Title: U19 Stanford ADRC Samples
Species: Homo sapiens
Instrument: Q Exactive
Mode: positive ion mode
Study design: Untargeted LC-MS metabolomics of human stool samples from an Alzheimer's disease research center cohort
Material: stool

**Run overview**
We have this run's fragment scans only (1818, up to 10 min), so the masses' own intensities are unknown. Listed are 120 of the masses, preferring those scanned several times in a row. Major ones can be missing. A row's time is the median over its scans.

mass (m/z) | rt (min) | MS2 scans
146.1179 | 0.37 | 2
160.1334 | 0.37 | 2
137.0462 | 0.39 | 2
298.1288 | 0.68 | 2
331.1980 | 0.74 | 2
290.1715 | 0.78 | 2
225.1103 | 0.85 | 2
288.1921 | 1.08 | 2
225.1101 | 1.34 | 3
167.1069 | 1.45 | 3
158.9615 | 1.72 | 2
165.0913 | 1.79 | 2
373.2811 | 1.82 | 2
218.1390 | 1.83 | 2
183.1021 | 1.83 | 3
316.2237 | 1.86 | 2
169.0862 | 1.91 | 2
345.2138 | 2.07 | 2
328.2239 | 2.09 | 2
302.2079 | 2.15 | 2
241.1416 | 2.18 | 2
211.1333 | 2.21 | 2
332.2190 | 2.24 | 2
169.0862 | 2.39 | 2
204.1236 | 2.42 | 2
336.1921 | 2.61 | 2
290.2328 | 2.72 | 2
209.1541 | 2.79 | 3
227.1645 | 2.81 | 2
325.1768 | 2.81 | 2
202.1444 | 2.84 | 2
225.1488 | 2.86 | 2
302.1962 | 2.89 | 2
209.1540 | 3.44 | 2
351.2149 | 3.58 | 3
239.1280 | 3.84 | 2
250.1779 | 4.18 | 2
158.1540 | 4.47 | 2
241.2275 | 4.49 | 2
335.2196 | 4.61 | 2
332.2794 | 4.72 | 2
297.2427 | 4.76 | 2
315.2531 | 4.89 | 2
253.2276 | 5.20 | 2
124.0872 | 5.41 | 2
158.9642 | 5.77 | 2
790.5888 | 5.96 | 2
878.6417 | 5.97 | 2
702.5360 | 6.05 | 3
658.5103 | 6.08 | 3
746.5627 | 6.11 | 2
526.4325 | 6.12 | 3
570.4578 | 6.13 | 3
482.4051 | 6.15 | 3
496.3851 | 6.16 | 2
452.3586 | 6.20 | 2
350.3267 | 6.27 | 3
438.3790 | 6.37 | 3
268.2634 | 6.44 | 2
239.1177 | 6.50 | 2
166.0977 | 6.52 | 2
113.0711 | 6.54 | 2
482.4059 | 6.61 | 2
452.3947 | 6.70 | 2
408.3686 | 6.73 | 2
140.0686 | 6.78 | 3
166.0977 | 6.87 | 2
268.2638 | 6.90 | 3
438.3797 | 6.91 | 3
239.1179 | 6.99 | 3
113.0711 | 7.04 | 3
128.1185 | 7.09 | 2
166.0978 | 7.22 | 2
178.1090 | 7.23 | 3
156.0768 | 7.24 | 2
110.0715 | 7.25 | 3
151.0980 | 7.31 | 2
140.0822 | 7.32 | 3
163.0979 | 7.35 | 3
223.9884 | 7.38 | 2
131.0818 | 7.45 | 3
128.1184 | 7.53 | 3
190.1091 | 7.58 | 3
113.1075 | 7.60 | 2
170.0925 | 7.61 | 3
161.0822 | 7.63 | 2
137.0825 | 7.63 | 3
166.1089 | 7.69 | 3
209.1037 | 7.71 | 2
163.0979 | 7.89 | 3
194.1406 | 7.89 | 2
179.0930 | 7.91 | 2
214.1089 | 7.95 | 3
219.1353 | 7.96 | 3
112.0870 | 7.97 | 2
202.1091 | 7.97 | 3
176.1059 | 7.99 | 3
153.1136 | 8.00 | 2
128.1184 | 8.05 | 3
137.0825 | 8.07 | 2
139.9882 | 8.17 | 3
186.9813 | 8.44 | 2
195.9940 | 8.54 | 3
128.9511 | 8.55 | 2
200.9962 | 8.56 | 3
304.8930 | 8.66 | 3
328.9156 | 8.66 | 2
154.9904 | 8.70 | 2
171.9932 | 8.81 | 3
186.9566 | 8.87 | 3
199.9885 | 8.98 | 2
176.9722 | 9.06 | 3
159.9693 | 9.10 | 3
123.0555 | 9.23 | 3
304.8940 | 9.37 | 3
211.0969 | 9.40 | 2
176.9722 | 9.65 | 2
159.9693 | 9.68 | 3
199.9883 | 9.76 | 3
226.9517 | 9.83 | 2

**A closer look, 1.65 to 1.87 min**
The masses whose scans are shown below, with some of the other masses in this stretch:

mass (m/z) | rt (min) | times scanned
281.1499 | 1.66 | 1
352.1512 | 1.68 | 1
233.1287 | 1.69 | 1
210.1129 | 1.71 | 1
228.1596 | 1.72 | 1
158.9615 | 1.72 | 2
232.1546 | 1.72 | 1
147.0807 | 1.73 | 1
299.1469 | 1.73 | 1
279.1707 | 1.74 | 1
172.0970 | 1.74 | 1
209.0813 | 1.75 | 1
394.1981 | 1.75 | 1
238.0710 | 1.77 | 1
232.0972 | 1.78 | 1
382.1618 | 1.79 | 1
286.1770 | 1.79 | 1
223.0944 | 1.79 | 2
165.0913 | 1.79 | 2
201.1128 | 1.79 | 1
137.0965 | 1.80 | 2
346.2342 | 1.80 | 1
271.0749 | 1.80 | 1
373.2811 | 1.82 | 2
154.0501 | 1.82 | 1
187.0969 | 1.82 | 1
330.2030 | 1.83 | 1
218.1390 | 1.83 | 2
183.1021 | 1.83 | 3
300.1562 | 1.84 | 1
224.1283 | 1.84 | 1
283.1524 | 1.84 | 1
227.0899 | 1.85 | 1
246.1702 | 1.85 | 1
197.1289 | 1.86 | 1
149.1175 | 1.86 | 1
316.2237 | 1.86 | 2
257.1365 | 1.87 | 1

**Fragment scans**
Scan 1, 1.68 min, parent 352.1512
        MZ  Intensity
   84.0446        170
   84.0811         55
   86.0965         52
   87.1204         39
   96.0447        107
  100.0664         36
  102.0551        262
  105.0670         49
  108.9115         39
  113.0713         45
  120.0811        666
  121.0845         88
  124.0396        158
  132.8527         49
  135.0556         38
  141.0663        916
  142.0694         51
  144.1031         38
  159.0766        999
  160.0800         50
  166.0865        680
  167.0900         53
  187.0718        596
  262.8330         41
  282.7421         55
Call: Tentatively Gly-Glu-Phe, NCC(=O)NC(CCC(=O)O)C(=O)NC(Cc1ccccc1)C(=O)O or a related isomer (C16H21N3O6, [M+H]+). Class: Carboxylic acids and derivatives.
Peaks:
- 187.0718 C7H11N2O4+
- 166.0865 C9H12NO2+
- 159.0766 C6H11N2O3+
- 141.0663 C6H9N2O2+
- 124.0396 C6H6NO2+
- 120.0811 C8H10N+
- 113.0713 C5H9N2O+
- 105.0670 C3H9N2O2+
- 102.0551 C4H8NO2+
- 96.0447 C5H6NO+
- 86.0965 C5H12N+
- 84.0811 C5H10N+
- 84.0446 C4H6NO+

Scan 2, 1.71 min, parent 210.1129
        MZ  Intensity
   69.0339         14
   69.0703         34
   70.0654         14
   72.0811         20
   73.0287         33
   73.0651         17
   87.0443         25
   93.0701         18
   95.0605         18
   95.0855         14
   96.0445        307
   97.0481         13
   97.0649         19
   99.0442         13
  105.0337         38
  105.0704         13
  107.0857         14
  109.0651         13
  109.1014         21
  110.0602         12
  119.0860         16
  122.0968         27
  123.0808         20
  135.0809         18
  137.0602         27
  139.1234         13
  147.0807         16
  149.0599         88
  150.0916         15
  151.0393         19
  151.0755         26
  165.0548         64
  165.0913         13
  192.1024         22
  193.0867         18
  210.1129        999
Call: Ion formula C11H16NO3+; adduct and structure open.
Peaks:
- 210.1129 C11H16NO3+ (precursor)
- 193.0867 C11H13O3+
- 192.1024 C11H14NO2+
- 165.0913 C10H13O2+
- 165.0548 C9H9O3+
- 151.0755 C9H11O2+
- 151.0393 C8H7O3+
- 150.0916 C9H12NO+
- 149.0599 C9H9O2+
- 147.0807 C10H11O+
- 137.0602 C8H9O2+
- 135.0809 C9H11O+
- 123.0808 C8H11O+
- 122.0968 C8H12N+
- 119.0860 C9H11+
- 109.1014 C8H13+
- 109.0651 C7H9O+
- 107.0857 C8H11+
- 105.0704 C8H9+
- 105.0337 C7H5O+
- 99.0442 C5H7O2+
- 97.0649 C6H9O+
- 96.0445 C5H6NO+
- 95.0855 C7H11+
- 93.0701 C7H9+
- 87.0443 C4H7O2+
- 73.0651 C4H9O+
- 73.0287 C3H5O2+
- 72.0811 C4H10N+
- 70.0654 C4H8N+
- 69.0703 C5H9+
- 69.0339 C4H5O+

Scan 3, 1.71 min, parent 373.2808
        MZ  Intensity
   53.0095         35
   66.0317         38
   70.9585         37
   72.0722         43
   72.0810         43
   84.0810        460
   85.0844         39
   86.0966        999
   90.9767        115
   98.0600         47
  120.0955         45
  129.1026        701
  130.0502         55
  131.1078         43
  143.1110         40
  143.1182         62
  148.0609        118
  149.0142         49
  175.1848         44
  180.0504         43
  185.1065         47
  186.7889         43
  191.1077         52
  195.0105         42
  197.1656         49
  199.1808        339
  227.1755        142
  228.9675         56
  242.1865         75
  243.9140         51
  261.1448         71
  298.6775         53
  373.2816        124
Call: C18H37N4O4+; most likely C18H36N4O4 as [M+H]+. No structure assigned.
Peaks:
- 373.2816 C18H37N4O4+ (precursor)
- 242.1865 C12H24N3O2+
- 227.1755 C12H23N2O2+
- 199.1808 C11H23N2O+
- 197.1656 C11H21N2O+
- 191.1077 C12H15O2+
- 148.0609 C5H10NO4+
- 143.1182 C7H15N2O+
- 130.0502 C5H8NO3+
- 129.1026 C6H13N2O+
- 98.0600 C5H8NO+
- 86.0966 C5H12N+
- 84.0810 C5H10N+
- 72.0810 C4H10N+
Ranked candidates for C18H36N4O4 [M+H]+:
- Lys-Leu-Leu, CC(C)CC(NC(=O)C(CC(C)C)NC(=O)C(N)CCCCN)C(=O)O 0.08
- Lys-Leu-Ile, CCC(C)C(NC(=O)C(CC(C)C)NC(=O)C(N)CCCCN)C(=O)O 0.04
- Lys-Ile-Leu, CCC(C)C(NC(=O)C(N)CCCCN)C(=O)NC(CC(C)C)C(=O)O 0.04
- Lys-Ile-Ile, CCC(C)C(NC(=O)C(NC(=O)C(N)CCCCN)C(C)CC)C(=O)O 0.04
- something else 0.80

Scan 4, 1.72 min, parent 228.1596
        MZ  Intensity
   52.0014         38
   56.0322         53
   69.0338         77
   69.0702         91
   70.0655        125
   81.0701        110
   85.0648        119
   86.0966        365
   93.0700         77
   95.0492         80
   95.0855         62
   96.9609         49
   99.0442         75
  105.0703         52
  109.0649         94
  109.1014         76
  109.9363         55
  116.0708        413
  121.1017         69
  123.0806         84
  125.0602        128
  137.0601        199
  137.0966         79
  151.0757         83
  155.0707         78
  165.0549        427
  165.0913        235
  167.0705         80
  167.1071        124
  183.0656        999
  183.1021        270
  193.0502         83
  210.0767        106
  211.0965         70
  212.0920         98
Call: Tentative composition C12H22NO3+.
Peaks:
- 183.1021 C10H15O3+
- 167.1071 C10H15O2+
- 165.0913 C10H13O2+
- 155.0707 C8H11O3+
- 151.0757 C9H11O2+
- 137.0966 C9H13O+
- 125.0602 C7H9O2+
- 123.0806 C8H11O+
- 121.1017 C9H13+
- 109.1014 C8H13+
- 109.0649 C7H9O+
- 105.0703 C8H9+
- 99.0442 C5H7O2+
- 95.0855 C7H11+
- 95.0492 C6H7O+
- 93.0700 C7H9+
- 85.0648 C5H9O+
- 81.0701 C6H9+
- 69.0702 C5H9+
- 69.0338 C4H5O+

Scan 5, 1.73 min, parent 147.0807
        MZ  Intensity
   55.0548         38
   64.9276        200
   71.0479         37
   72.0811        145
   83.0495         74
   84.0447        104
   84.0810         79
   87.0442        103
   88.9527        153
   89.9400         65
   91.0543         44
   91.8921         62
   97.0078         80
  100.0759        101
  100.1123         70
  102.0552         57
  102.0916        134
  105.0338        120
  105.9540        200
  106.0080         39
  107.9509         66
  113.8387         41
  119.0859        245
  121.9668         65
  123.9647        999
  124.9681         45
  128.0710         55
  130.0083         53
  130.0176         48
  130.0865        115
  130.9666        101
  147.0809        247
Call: Tentative composition C10H11O+. The call may need more than this one scan. Much of the strong signal is not assigned to this ion.

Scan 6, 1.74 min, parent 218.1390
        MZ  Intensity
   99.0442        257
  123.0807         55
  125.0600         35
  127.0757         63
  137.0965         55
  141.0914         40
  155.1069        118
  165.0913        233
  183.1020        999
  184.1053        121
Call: C10H20NO4+; most likely C10H16O4 as [M+NH4]+. No structure assigned.
Peaks:
- 183.1020 C10H15O3+
- 165.0913 C10H13O2+
- 155.1069 C9H15O2+
- 137.0965 C9H13O+
- 127.0757 C7H11O2+
- 123.0807 C8H11O+
- 99.0442 C5H7O2+
Ranked candidates for C10H16O4 [M+NH4]+:
- 6,9-dioxo-decanoic acid, CC(=O)CCC(=O)CCCCC(=O)O 0.18
- something else 0.82

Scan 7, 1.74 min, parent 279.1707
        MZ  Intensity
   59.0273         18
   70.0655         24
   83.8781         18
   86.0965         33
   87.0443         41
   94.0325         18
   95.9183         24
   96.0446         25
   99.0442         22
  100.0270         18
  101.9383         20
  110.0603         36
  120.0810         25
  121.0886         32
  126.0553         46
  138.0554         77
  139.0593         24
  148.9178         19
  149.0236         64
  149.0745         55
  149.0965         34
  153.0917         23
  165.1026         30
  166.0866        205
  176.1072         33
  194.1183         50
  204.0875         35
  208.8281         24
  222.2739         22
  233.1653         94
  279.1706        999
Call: Ion formula C15H23N2O3+; adduct and structure open.
Peaks:
- 279.1706 C15H23N2O3+ (precursor)
- 233.1653 C14H21N2O+
- 194.1183 C11H16NO2+
- 176.1072 C11H14NO+
- 166.0866 C9H12NO2+
- 165.1026 C9H13N2O+
- 153.0917 C9H13O2+
- 149.0965 C10H13O+
- 149.0236 C8H5O3+
- 138.0554 C7H8NO2+
- 126.0553 C6H8NO2+
- 121.0886 C8H11N+•
- 120.0810 C8H10N+
- 110.0603 C6H8NO+
- 99.0442 C5H7O2+
- 96.0446 C5H6NO+
- 87.0443 C4H7O2+
- 86.0965 C5H12N+
- 70.0655 C4H8N+

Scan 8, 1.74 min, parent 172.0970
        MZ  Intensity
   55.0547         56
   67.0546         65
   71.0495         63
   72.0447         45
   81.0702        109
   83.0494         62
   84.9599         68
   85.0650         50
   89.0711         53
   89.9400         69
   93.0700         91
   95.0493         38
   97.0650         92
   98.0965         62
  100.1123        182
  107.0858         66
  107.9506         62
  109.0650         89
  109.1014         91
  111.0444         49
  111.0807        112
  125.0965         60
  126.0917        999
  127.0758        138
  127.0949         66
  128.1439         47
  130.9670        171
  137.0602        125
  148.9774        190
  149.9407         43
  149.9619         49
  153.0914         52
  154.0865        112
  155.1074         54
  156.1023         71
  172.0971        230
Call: Ion formula C8H14NO3+; adduct and structure open.
Peaks:
- 172.0971 C8H14NO3+ (precursor)
- 154.0865 C8H12NO2+
- 137.0602 C8H9O2+
- 127.0758 C7H11O2+
- 126.0917 C7H12NO+
- 111.0807 C7H11O+
- 111.0444 C6H7O2+
- 109.0650 C7H9O+
- 100.1123 C6H14N+
- 98.0965 C6H12N+
- 97.0650 C6H9O+
- 93.0700 C7H9+
- 85.0650 C5H9O+
- 83.0494 C5H7O+
- 81.0702 C6H9+
- 72.0447 C3H6NO+
- 71.0495 C4H7O+
- 67.0546 C5H7+
- 55.0547 C4H7+

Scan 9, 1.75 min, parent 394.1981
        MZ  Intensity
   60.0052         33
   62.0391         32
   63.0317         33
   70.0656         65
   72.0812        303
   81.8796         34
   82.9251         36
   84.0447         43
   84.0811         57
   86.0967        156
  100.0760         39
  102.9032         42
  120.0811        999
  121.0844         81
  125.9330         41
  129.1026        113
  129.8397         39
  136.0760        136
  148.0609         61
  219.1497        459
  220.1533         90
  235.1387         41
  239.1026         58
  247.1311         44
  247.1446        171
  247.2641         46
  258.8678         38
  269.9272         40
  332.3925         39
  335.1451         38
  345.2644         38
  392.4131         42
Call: Tentatively Val-Phe-Glu, CC(C)C(N)C(=O)NC(Cc1ccccc1)C(=O)NC(CCC(=O)O)C(=O)O or a related isomer (C19H27N3O6, [M+H]+).
Peaks:
- 247.1446 C14H19N2O2+
- 239.1026 C11H15N2O4+
- 219.1497 C13H19N2O+
- 148.0609 C5H10NO4+
- 136.0760 C8H10NO+
- 129.1026 C6H13N2O+
- 120.0811 C8H10N+
- 86.0967 C5H12N+
- 84.0811 C5H10N+
- 84.0447 C4H6NO+
- 72.0812 C4H10N+
- 70.0656 C4H8N+

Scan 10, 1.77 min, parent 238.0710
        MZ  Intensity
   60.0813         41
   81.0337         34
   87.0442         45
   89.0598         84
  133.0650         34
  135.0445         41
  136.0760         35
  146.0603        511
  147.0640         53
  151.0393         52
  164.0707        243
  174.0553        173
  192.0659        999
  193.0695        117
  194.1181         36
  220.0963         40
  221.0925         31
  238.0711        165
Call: C11H12NO5+; most likely C11H11NO5 as [M+H]+. No structure assigned.
Peaks:
- 238.0711 C11H12NO5+ (precursor)
- 192.0659 C10H10NO3+
- 174.0553 C10H8NO2+
- 164.0707 C9H10NO2+
- 151.0393 C8H7O3+
- 146.0603 C9H8NO+
- 135.0445 C8H7O2+
- 87.0442 C4H7O2+

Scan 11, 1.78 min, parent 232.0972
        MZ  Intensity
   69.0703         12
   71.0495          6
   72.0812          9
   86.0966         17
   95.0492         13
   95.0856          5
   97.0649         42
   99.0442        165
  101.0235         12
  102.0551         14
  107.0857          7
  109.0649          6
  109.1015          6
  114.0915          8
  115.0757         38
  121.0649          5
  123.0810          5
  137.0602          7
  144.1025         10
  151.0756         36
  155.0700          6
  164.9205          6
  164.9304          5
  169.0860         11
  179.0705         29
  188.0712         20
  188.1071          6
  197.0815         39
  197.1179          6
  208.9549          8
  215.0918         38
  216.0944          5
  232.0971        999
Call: Tentative composition C13H14NO3+. This scan alone may not settle the call.
Peaks:
- 232.0971 C13H14NO3+ (precursor)
- 188.0712 C11H10NO2+
- 179.0705 C10H11O3+
- 151.0756 C9H11O2+
- 137.0602 C8H9O2+
- 107.0857 C8H11+
- 102.0551 C4H8NO2+
- 101.0235 C4H5O3+
- 99.0442 C5H7O2+
- 97.0649 C6H9O+
- 95.0492 C6H7O+
- 69.0703 C5H9+

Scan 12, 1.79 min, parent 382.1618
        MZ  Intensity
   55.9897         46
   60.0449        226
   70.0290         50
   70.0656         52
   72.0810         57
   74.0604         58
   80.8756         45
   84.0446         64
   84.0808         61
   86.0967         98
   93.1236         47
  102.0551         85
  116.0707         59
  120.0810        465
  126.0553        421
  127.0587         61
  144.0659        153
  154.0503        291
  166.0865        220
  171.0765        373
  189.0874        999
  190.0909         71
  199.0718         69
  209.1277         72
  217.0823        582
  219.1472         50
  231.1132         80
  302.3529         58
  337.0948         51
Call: C17H24N3O7+; most likely C17H23N3O7 as [M+H]+. No structure assigned.
Peaks:
- 231.1132 C13H15N2O2+
- 217.0823 C8H13N2O5+
- 199.0718 C8H11N2O4+
- 189.0874 C7H13N2O4+
- 171.0765 C7H11N2O3+
- 166.0865 C9H12NO2+
- 154.0503 C7H8NO3+
- 144.0659 C6H10NO3+
- 126.0553 C6H8NO2+
- 120.0810 C8H10N+
- 116.0707 C5H10NO2+
- 102.0551 C4H8NO2+
- 86.0967 C5H12N+
- 84.0808 C5H10N+
- 84.0446 C4H6NO+
- 74.0604 C3H8NO+
- 72.0810 C4H10N+
- 70.0656 C4H8N+
- 70.0290 C3H4NO+
- 60.0449 C2H6NO+
Ranked candidates for C17H23N3O7 [M+H]+:
- Thr-Asp-Phe, CC(O)C(N)C(=O)NC(CC(=O)O)C(=O)NC(Cc1ccccc1)C(=O)O 0.11
- Asp-Thr-Phe, CC(O)C(NC(=O)C(N)CC(=O)O)C(=O)NC(Cc1ccccc1)C(=O)O 0.07
- Glu-Ser-Phe, NC(CCC(=O)O)C(=O)NC(CO)C(=O)NC(Cc1ccccc1)C(=O)O 0.03
- something else 0.79

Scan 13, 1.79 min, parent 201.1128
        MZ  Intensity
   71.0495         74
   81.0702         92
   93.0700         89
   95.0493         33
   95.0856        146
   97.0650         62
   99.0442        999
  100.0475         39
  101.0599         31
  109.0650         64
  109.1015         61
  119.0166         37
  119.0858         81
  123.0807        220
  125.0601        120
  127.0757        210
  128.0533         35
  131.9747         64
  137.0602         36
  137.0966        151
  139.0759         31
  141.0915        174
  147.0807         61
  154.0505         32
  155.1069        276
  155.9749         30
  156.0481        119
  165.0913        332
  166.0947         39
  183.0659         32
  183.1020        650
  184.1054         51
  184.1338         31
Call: Appears at about the same time as scan 6, and the two masses fit one molecule, C10H16O4, as [M+NH4]+ there and [M+H]+ here. That would make the ion C10H17O4+.
Peaks:
- 183.1020 C10H15O3+
- 165.0913 C10H13O2+
- 155.1069 C9H15O2+
- 147.0807 C10H11O+
- 141.0915 C8H13O2+
- 137.0966 C9H13O+
- 127.0757 C7H11O2+
- 125.0601 C7H9O2+
- 123.0807 C8H11O+
- 119.0858 C9H11+
- 109.1015 C8H13+
- 109.0650 C7H9O+
- 99.0442 C5H7O2+
- 97.0650 C6H9O+
- 95.0856 C7H11+
- 93.0700 C7H9+
- 81.0702 C6H9+
- 71.0495 C4H7O+

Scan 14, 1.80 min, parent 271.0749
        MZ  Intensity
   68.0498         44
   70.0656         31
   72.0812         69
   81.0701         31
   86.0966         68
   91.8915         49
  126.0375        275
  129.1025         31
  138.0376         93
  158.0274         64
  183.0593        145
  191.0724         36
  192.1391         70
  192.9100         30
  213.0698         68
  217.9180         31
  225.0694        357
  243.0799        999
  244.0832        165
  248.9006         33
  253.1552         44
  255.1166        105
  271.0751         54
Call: Tentative composition C11H15N2O4S+.
Peaks:
- 271.0751 C11H15N2O4S+ (precursor)
- 243.0799 C10H15N2O3S+
- 225.0694 C10H13N2O2S+
- 213.0698 C9H13N2O2S+
- 183.0593 C8H11N2OS+
- 158.0274 C6H8NO2S+
- 138.0376 C7H8NS+
- 126.0375 C6H8NS+
- 86.0966 C5H12N+
- 72.0812 C4H10N+
- 68.0498 C4H6N+

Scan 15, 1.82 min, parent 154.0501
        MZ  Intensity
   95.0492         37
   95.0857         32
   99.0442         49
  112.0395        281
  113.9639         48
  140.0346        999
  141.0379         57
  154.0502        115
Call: C7H8NO3+; most likely C7H7NO3 as [M+H]+. No structure assigned.
Peaks:
- 154.0502 C7H8NO3+ (precursor)
- 140.0346 C6H6NO3+
- 112.0395 C5H6NO2+
- 99.0442 C5H7O2+

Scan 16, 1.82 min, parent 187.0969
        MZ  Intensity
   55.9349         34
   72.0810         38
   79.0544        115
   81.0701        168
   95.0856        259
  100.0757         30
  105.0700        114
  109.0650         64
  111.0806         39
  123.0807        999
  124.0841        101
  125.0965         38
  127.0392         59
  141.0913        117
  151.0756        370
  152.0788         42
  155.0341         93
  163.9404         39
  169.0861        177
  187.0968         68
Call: Ion formula C9H15O4+; adduct and structure open.
Peaks:
- 187.0968 C9H15O4+ (precursor)
- 169.0861 C9H13O3+
- 151.0756 C9H11O2+
- 141.0913 C8H13O2+
- 127.0392 C6H7O3+
- 123.0807 C8H11O+
- 109.0650 C7H9O+
- 105.0700 C8H9+
- 95.0856 C7H11+
- 81.0701 C6H9+
- 79.0544 C6H7+

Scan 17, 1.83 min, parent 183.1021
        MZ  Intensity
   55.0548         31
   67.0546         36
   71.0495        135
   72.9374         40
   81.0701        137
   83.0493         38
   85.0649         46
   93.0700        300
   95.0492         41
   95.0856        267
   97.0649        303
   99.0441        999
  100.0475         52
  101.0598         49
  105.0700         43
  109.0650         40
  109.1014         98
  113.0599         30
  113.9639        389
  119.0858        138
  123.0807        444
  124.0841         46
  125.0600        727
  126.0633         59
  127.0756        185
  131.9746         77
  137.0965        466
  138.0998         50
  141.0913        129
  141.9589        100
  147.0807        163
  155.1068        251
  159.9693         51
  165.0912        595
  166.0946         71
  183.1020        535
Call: Comes out with scan 6, and together they fit one molecule, C10H16O4, as [M+NH4]+ there and [M+H-H2O]+ here. So this ion is probably C10H15O3+.
Peaks:
- 183.1020 C10H15O3+ (precursor)
- 165.0912 C10H13O2+
- 155.1068 C9H15O2+
- 147.0807 C10H11O+
- 141.0913 C8H13O2+
- 137.0965 C9H13O+
- 127.0756 C7H11O2+
- 125.0600 C7H9O2+
- 123.0807 C8H11O+
- 119.0858 C9H11+
- 109.1014 C8H13+
- 109.0650 C7H9O+
- 105.0700 C8H9+
- 101.0598 C5H9O2+
- 99.0441 C5H7O2+
- 97.0649 C6H9O+
- 95.0856 C7H11+
- 95.0492 C6H7O+
- 93.0700 C7H9+
- 85.0649 C5H9O+
- 81.0701 C6H9+
- 71.0495 C4H7O+

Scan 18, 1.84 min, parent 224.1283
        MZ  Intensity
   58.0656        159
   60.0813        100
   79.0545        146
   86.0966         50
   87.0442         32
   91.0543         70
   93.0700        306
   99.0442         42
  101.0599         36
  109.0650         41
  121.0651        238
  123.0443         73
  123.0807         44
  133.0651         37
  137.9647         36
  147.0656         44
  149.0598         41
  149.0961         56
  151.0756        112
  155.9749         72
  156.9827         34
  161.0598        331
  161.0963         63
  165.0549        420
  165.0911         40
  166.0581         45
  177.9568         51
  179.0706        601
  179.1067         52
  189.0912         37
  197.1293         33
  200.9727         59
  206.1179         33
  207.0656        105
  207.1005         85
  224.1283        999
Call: Tentative composition C12H18NO3+.
Peaks:
- 224.1283 C12H18NO3+ (precursor)
- 206.1179 C12H16NO2+
- 189.0912 C12H13O2+
- 179.1067 C11H15O2+
- 179.0706 C10H11O3+
- 165.0911 C10H13O2+
- 165.0549 C9H9O3+
- 161.0963 C11H13O+
- 161.0598 C10H9O2+
- 151.0756 C9H11O2+
- 149.0961 C10H13O+
- 149.0598 C9H9O2+
- 133.0651 C9H9O+
- 123.0807 C8H11O+
- 123.0443 C7H7O2+
- 121.0651 C8H9O+
- 109.0650 C7H9O+
- 101.0599 C5H9O2+
- 99.0442 C5H7O2+
- 93.0700 C7H9+
- 91.0543 C7H7+
- 87.0442 C4H7O2+
- 86.0966 C5H12N+
- 79.0545 C6H7+
- 60.0813 C3H10N+
- 58.0656 C3H8N+

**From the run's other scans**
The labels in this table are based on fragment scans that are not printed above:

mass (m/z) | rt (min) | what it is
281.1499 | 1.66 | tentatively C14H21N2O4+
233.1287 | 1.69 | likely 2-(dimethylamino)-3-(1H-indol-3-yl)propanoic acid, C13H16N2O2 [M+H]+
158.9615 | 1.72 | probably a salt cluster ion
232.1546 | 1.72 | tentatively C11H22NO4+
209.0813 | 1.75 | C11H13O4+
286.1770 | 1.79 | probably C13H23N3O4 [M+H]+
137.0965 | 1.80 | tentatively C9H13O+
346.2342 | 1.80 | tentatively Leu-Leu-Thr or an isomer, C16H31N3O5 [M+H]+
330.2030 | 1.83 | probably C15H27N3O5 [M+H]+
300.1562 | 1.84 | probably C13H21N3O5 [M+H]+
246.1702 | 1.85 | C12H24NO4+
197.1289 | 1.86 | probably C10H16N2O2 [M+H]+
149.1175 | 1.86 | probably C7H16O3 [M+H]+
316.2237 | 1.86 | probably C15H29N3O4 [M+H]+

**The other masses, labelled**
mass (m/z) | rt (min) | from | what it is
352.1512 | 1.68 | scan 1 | tentatively Gly-Glu-Phe or an isomer, C16H21N3O6 [M+H]+
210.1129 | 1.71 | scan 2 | C11H16NO3+
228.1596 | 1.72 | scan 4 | tentatively C12H22NO3+
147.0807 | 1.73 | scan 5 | tentatively C10H11O+ (the spectrum may be mixed)
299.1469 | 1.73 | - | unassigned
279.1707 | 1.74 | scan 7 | C15H23N2O3+
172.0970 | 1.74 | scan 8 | C8H14NO3+
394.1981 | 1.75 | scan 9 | tentatively Val-Phe-Glu or an isomer, C19H27N3O6 [M+H]+
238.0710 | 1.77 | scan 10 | probably C11H11NO5 [M+H]+
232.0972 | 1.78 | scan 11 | tentatively C13H14NO3+
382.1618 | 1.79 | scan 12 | probably C17H23N3O7 [M+H]+
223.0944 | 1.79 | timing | probably [M+Na]+ of the molecule that gives 218.1390 (C10H16O4)
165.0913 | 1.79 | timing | probably [M+H-2H2O]+ of the molecule that gives 218.1390 (C10H16O4)
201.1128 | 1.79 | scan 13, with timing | probably [M+H]+ of the molecule that gives 218.1390 (C10H16O4)
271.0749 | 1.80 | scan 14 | tentatively C11H15N2O4S+
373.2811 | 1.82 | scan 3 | probably C18H36N4O4 [M+H]+
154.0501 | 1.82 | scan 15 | probably C7H7NO3 [M+H]+
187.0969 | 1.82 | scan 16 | C9H15O4+
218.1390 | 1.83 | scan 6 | probably C10H16O4 [M+NH4]+
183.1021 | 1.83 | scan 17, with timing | probably [M+H-H2O]+ of the molecule that gives 218.1390 (C10H16O4)
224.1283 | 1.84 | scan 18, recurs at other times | tentatively C12H18NO3+ (perhaps background, or a peak's tail)
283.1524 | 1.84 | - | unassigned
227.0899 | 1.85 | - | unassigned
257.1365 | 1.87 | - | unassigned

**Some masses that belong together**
- At 1.83 min, 5 masses probably come from one molecule, C10H16O4: 218.1390 [M+NH4]+, 201.1128 [M+H]+, 223.0944 [M+Na]+, 183.1021 [M+H-H2O]+ and 165.0913 [M+H-2H2O]+.